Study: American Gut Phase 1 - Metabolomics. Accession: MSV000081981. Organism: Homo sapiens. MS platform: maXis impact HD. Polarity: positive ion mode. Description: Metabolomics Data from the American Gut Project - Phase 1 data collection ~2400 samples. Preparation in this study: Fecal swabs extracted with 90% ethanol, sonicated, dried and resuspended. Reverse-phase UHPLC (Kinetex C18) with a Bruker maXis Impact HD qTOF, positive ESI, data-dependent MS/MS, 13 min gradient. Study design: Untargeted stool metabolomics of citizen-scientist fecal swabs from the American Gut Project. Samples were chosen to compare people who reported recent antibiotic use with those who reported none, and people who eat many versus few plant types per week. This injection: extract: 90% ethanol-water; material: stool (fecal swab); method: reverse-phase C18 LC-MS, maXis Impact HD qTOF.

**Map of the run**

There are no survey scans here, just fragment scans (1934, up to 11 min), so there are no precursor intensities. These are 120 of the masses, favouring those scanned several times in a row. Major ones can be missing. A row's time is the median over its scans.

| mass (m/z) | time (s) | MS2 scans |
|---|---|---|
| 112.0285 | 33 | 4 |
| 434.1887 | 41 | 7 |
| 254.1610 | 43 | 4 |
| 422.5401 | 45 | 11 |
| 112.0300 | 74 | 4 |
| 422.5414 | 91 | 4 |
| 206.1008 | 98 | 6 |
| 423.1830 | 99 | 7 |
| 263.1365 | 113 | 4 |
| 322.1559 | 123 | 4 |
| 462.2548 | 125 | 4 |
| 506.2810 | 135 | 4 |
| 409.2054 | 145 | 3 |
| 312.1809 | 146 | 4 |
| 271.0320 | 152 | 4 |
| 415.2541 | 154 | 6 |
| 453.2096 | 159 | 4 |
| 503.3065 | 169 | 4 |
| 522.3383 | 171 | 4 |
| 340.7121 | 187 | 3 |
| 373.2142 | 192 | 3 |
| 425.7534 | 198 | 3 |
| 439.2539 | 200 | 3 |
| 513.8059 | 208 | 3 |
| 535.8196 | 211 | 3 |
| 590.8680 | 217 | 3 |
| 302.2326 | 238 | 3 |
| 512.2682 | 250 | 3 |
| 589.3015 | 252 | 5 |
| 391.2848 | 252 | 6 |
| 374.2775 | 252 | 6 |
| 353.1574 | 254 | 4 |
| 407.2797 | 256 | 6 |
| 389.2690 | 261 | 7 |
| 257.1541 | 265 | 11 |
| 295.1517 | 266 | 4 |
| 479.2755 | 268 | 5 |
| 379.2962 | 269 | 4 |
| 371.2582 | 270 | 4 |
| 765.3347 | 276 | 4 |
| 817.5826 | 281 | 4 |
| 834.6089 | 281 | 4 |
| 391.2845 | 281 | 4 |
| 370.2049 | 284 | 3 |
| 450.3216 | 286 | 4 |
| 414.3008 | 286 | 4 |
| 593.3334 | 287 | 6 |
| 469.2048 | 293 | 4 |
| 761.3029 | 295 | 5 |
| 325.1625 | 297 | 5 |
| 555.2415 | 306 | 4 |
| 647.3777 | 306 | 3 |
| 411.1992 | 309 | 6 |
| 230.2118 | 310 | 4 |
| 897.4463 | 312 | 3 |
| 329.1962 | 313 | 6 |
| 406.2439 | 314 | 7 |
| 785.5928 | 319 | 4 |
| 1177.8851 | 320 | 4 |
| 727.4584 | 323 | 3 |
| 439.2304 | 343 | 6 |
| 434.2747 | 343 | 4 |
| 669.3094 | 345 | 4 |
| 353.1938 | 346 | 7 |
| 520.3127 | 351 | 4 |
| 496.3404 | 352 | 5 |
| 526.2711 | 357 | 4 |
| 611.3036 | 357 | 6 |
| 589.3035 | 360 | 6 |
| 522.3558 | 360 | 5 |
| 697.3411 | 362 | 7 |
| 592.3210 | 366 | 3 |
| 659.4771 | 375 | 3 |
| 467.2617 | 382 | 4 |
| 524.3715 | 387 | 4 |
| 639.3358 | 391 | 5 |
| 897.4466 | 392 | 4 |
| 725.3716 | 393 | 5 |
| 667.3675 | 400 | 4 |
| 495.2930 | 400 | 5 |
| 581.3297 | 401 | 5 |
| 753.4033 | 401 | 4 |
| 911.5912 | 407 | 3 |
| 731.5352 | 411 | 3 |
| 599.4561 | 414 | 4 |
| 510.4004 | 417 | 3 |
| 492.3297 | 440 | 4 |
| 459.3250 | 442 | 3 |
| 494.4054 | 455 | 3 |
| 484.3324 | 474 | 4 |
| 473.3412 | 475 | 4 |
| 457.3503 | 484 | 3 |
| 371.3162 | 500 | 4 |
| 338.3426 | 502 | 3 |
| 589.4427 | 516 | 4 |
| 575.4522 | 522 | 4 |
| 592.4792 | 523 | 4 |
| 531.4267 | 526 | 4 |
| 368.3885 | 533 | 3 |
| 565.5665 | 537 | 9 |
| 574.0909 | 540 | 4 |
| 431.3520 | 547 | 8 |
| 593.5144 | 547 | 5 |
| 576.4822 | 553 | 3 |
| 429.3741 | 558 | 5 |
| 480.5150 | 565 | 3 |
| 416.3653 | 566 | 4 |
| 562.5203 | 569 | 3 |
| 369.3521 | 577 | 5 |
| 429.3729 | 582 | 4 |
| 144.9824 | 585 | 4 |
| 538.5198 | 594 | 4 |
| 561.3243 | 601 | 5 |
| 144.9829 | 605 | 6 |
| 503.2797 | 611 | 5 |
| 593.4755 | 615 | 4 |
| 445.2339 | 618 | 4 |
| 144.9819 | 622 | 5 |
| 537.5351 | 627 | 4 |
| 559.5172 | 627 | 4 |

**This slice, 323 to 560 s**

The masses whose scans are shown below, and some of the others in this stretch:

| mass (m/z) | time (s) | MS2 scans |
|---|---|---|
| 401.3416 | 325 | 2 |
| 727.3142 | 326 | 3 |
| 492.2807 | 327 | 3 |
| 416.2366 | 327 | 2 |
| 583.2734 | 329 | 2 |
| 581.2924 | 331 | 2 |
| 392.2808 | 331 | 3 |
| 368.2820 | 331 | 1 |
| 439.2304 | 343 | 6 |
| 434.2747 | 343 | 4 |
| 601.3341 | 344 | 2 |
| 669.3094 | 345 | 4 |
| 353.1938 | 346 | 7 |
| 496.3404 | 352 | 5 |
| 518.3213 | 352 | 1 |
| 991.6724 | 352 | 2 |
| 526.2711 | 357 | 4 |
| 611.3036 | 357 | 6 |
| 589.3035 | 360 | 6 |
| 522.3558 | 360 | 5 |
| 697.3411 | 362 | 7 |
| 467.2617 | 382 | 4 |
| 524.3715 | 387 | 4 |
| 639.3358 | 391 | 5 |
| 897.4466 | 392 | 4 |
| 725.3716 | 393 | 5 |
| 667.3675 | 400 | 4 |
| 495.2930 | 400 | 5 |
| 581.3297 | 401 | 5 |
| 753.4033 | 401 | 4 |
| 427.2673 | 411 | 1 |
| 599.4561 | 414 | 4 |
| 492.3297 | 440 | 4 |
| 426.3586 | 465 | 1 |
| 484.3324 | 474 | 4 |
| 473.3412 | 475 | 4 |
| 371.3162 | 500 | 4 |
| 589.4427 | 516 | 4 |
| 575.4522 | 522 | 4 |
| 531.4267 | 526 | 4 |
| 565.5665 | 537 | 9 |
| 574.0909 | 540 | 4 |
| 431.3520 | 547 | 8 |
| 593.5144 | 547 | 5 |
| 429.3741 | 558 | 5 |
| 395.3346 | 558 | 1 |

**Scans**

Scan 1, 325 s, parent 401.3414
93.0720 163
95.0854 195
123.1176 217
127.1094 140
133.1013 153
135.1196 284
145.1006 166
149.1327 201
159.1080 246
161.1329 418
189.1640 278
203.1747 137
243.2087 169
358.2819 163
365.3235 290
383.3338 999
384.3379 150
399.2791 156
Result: Best ion formula, uncertain: C27H45O2+.

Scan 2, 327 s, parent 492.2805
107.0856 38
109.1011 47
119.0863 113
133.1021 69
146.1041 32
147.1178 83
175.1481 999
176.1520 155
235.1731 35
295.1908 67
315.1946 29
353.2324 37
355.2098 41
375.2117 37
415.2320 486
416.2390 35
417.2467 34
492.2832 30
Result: Likely formula C23H38O10 ([M+NH4]+, ion C23H42NO10+). Likely class: Carboxylic acids and derivatives.
Fragment ions:
  m/z 492.2832 C23H42NO10+ precursor
  m/z 415.2320 C21H35O8+
  m/z 295.1908 C17H27O4+
  m/z 175.1481 C13H19+
  m/z 147.1178 C11H15+
  m/z 119.0863 C9H11+
  m/z 109.1011 C8H13+
Ranked candidates for C23H38O10 [M+NH4]+:
  (4,6,7,9-tetraacetyloxy-5-propyldecan-2-yl) acetate, CCCC(C(CC(C)OC(C)=O)OC(C)=O)C(OC(C)=O)C(CC(C)OC(C)=O)OC(C)=O 0.09
  CCCC(CC(CC(CC(CC(C)OC(C)=O)OC(C)=O)OC(C)=O)OC(C)=O)OC(C)=O (in silico) 0.05
  something else 0.86

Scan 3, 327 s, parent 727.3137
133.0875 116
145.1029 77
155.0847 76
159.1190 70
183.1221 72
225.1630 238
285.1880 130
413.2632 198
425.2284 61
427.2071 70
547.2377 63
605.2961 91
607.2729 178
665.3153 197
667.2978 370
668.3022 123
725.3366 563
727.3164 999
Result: Best ion formula, uncertain: C33H52NaO16+. A better scan would help confirm this.

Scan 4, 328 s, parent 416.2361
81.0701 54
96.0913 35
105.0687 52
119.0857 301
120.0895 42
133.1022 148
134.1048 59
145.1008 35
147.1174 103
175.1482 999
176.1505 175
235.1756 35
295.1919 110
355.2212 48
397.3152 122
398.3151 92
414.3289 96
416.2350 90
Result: Likely formula C23H33N3O2S ([M+H]+, ion C23H34N3O2S+).
Fragment ions:
  m/z 416.2350 C23H34N3O2S+ precursor
  m/z 355.2212 C22H31N2S+
  m/z 175.1482 C13H19+
  m/z 147.1174 C11H15+
  m/z 119.0857 C9H11+
  m/z 81.0701 C6H9+
Ranked candidates for C23H33N3O2S [M+H]+:
  Cc1cc(C(C)(C)C)cc(C)c1CN1CCN(c2ccc(S(N)(=O)=O)cc2)CC1 0.53
  something else 0.47

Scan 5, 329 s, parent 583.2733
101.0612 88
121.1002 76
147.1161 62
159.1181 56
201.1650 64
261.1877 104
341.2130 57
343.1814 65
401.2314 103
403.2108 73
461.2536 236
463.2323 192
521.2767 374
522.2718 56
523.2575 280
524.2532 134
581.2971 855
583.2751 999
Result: Best ion formula, uncertain: C27H44NaO12+. A better scan would help confirm this.

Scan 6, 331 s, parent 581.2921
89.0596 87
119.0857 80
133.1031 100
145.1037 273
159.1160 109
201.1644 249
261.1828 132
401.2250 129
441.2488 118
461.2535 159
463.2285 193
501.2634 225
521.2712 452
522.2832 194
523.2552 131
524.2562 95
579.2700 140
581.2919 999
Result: Best ion formula, uncertain: C28H46NaO11+. A better scan would help confirm this.
Fragment ions:
  m/z 581.2919 C28H46NaO11+ precursor
  m/z 522.2832 C28H42O9+•
  m/z 521.2712 C26H42NaO9+
  m/z 461.2535 C26H37O7+
  m/z 441.2488 C23H37O8+
  m/z 261.1828 C15H26NaO2+
  m/z 201.1644 C15H21+
  m/z 159.1160 C12H15+
  m/z 119.0857 C9H11+
  m/z 89.0596 C4H9O2+

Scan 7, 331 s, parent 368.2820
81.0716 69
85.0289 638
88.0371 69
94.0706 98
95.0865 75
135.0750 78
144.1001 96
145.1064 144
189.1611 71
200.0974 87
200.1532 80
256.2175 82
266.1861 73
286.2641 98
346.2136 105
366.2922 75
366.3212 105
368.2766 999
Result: Low-mass fragments fit 85.0289 C4H5O2+.

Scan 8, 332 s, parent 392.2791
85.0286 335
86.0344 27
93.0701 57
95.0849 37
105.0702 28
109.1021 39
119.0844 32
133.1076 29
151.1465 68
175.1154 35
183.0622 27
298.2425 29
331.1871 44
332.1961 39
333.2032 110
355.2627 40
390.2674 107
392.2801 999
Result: Best ion formula, uncertain: C23H38NO4+.
Fragment ions:
  m/z 392.2801 C23H38NO4+ precursor
  m/z 109.1021 C8H13+
  m/z 105.0702 C8H9+
  m/z 95.0849 C7H11+
  m/z 93.0701 C7H9+
  m/z 85.0286 C4H5O2+

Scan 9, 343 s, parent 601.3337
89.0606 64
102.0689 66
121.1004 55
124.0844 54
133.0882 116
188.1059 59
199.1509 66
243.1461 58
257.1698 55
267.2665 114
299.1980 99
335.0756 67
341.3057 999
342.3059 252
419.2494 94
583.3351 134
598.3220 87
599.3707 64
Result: Probably LPI 18:0, C27H53O12P, as [M+H]+.
Fragment ions:
  m/z 341.3057 C21H41O3+
  m/z 299.1980 C13H32O5P+
  m/z 121.1004 C9H13+
  m/z 89.0606 C4H9O2+

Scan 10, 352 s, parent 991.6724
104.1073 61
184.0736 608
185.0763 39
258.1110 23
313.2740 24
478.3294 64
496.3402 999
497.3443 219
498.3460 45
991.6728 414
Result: The ion is C48H101N2O14P2+. Likely class: Glycerophospholipids.
Fragment ions:
  m/z 991.6728 C48H101N2O14P2+ precursor
  m/z 496.3402 C24H51NO7P+
  m/z 478.3294 C24H49NO6P+
  m/z 184.0736 C5H15NO4P+
  m/z 104.1073 C5H14NO+

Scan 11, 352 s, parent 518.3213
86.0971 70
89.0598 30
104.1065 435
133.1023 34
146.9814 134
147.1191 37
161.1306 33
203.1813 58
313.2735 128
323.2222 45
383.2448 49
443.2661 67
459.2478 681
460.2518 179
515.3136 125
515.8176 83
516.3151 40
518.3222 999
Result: [M+Na]+ of LPC 16:0, C24H50NO7P.
Fragment ions:
  m/z 518.3222 C24H50NNaO7P+ precursor
  m/z 459.2478 C21H41NaO7P+
  m/z 313.2735 C19H37O3+
  m/z 146.9814 C2H5NaO4P+
  m/z 104.1065 C5H14NO+
  m/z 86.0971 C5H12N+

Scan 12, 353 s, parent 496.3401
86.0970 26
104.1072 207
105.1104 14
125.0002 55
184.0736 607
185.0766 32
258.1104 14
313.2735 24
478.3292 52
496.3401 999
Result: Elutes with scan 11, and the two masses fit one molecule, C24H50NO7P, as [M+Na]+ there and [M+H]+ here. Fragments are those of a lysophosphatidylcholine. Mass fits LPC 16:0, C24H50NO7P, as [M+H]+. The spectrum gives chain length, not branching or attachment site.
Fragment ions:
  m/z 496.3401 C24H51NO7P+ precursor
  m/z 478.3292 C24H49NO6P+
  m/z 184.0736 C5H15NO4P+
  m/z 125.0002 C2H6O4P+
  m/z 104.1072 C5H14NO+
  m/z 86.0970 C5H12N+

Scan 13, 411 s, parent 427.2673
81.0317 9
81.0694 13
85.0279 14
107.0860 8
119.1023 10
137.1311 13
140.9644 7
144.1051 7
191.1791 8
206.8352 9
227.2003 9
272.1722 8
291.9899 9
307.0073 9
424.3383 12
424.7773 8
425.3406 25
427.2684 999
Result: Low-mass fragments fit 107.0860 C8H11+, 85.0279 C4H5O2+, 81.0694 C6H9+.

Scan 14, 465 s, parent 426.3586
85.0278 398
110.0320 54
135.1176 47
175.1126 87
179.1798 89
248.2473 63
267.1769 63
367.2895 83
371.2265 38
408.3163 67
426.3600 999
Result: The ion is C25H48NO4+. Likely class: Fatty Acyls.
Fragment ions:
  m/z 426.3600 C25H48NO4+ precursor
  m/z 179.1798 C13H23+
  m/z 175.1126 C12H15O+
  m/z 135.1176 C10H15+
  m/z 85.0278 C4H5O2+

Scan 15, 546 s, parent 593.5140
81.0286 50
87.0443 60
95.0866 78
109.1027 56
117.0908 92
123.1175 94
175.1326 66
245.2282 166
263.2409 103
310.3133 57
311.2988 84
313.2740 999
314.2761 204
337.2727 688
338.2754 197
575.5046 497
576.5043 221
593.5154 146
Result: Likely formula C37H68O5 ([M+H]+, ion C37H69O5+). Likely class: Glycerolipids.
Fragment ions:
  m/z 593.5154 C37H69O5+ precursor
  m/z 575.5046 C37H67O4+
  m/z 337.2727 C21H37O3+
  m/z 313.2740 C19H37O3+
  m/z 175.1326 C9H19O3+
  m/z 123.1175 C9H15+
  m/z 117.0908 C6H13O2+
  m/z 87.0443 C4H7O2+

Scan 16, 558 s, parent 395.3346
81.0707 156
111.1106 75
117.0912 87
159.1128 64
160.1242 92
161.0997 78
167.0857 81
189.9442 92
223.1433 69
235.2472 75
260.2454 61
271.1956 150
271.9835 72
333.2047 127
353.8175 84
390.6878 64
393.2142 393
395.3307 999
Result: Low-mass fragments fit 159.1128 C7H15N2O2+, 117.0912 C6H13O2+.

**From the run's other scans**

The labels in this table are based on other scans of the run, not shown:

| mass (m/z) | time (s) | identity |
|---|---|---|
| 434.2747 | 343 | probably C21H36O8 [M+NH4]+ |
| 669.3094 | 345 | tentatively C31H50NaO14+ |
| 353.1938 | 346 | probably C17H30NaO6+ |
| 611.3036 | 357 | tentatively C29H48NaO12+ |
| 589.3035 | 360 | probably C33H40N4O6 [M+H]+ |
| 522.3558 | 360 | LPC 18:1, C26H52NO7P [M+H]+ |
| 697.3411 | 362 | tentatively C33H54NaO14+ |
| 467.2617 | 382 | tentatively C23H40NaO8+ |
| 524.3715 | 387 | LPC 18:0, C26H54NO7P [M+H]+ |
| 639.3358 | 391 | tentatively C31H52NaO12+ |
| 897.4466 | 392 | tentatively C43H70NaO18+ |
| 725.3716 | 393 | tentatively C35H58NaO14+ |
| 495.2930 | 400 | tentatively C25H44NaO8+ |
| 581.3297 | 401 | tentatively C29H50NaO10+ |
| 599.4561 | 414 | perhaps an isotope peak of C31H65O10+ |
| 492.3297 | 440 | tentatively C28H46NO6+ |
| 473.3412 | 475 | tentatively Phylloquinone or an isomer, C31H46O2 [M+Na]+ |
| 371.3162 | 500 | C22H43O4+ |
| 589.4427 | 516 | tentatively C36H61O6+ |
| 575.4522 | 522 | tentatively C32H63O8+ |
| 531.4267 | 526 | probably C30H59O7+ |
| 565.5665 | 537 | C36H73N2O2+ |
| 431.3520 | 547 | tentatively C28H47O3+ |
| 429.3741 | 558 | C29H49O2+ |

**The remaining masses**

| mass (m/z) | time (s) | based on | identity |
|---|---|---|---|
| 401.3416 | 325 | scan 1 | tentatively C27H45O2+ |
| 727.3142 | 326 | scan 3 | tentatively C33H52NaO16+ |
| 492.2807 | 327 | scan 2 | probably C23H38O10 [M+NH4]+ |
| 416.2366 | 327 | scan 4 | probably C23H33N3O2S [M+H]+ |
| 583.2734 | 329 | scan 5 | tentatively C27H44NaO12+ |
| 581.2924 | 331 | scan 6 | tentatively C28H46NaO11+ |
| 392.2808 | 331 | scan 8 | tentatively C23H38NO4+ |
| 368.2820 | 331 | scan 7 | unlabelled |
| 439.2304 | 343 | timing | probably [M+Na]+ of the molecule that gives 434.2747 (C21H36O8) |
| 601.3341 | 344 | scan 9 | likely LPI 18:0, C27H53O12P [M+H]+ |
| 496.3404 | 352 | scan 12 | LPC 16:0, C24H50NO7P [M+H]+ |
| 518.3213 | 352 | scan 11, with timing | probably [M+Na]+ of the molecule that gives 496.3404 (LPC 16:0) |
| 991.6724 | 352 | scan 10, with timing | probably [2M+H]+ of the molecule that gives 496.3404 (LPC 16:0) |
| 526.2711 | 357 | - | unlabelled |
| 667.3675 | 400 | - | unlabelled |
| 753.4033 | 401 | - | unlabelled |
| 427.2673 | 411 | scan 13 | unlabelled |
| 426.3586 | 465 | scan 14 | C25H48NO4+ |
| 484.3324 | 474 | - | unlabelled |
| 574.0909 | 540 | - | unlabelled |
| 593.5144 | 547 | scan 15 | probably C37H68O5 [M+H]+ |
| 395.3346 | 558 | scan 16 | unlabelled |

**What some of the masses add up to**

- At 343 s, 2 masses probably come from one molecule, C21H36O8: 434.2747 [M+NH4]+ and 439.2304 [M+Na]+.
- At 352 s, 3 masses probably come from one molecule, LPC 16:0 (C24H50NO7P): 496.3404 [M+H]+, 518.3213 [M+Na]+ and 991.6724 [2M+H]+.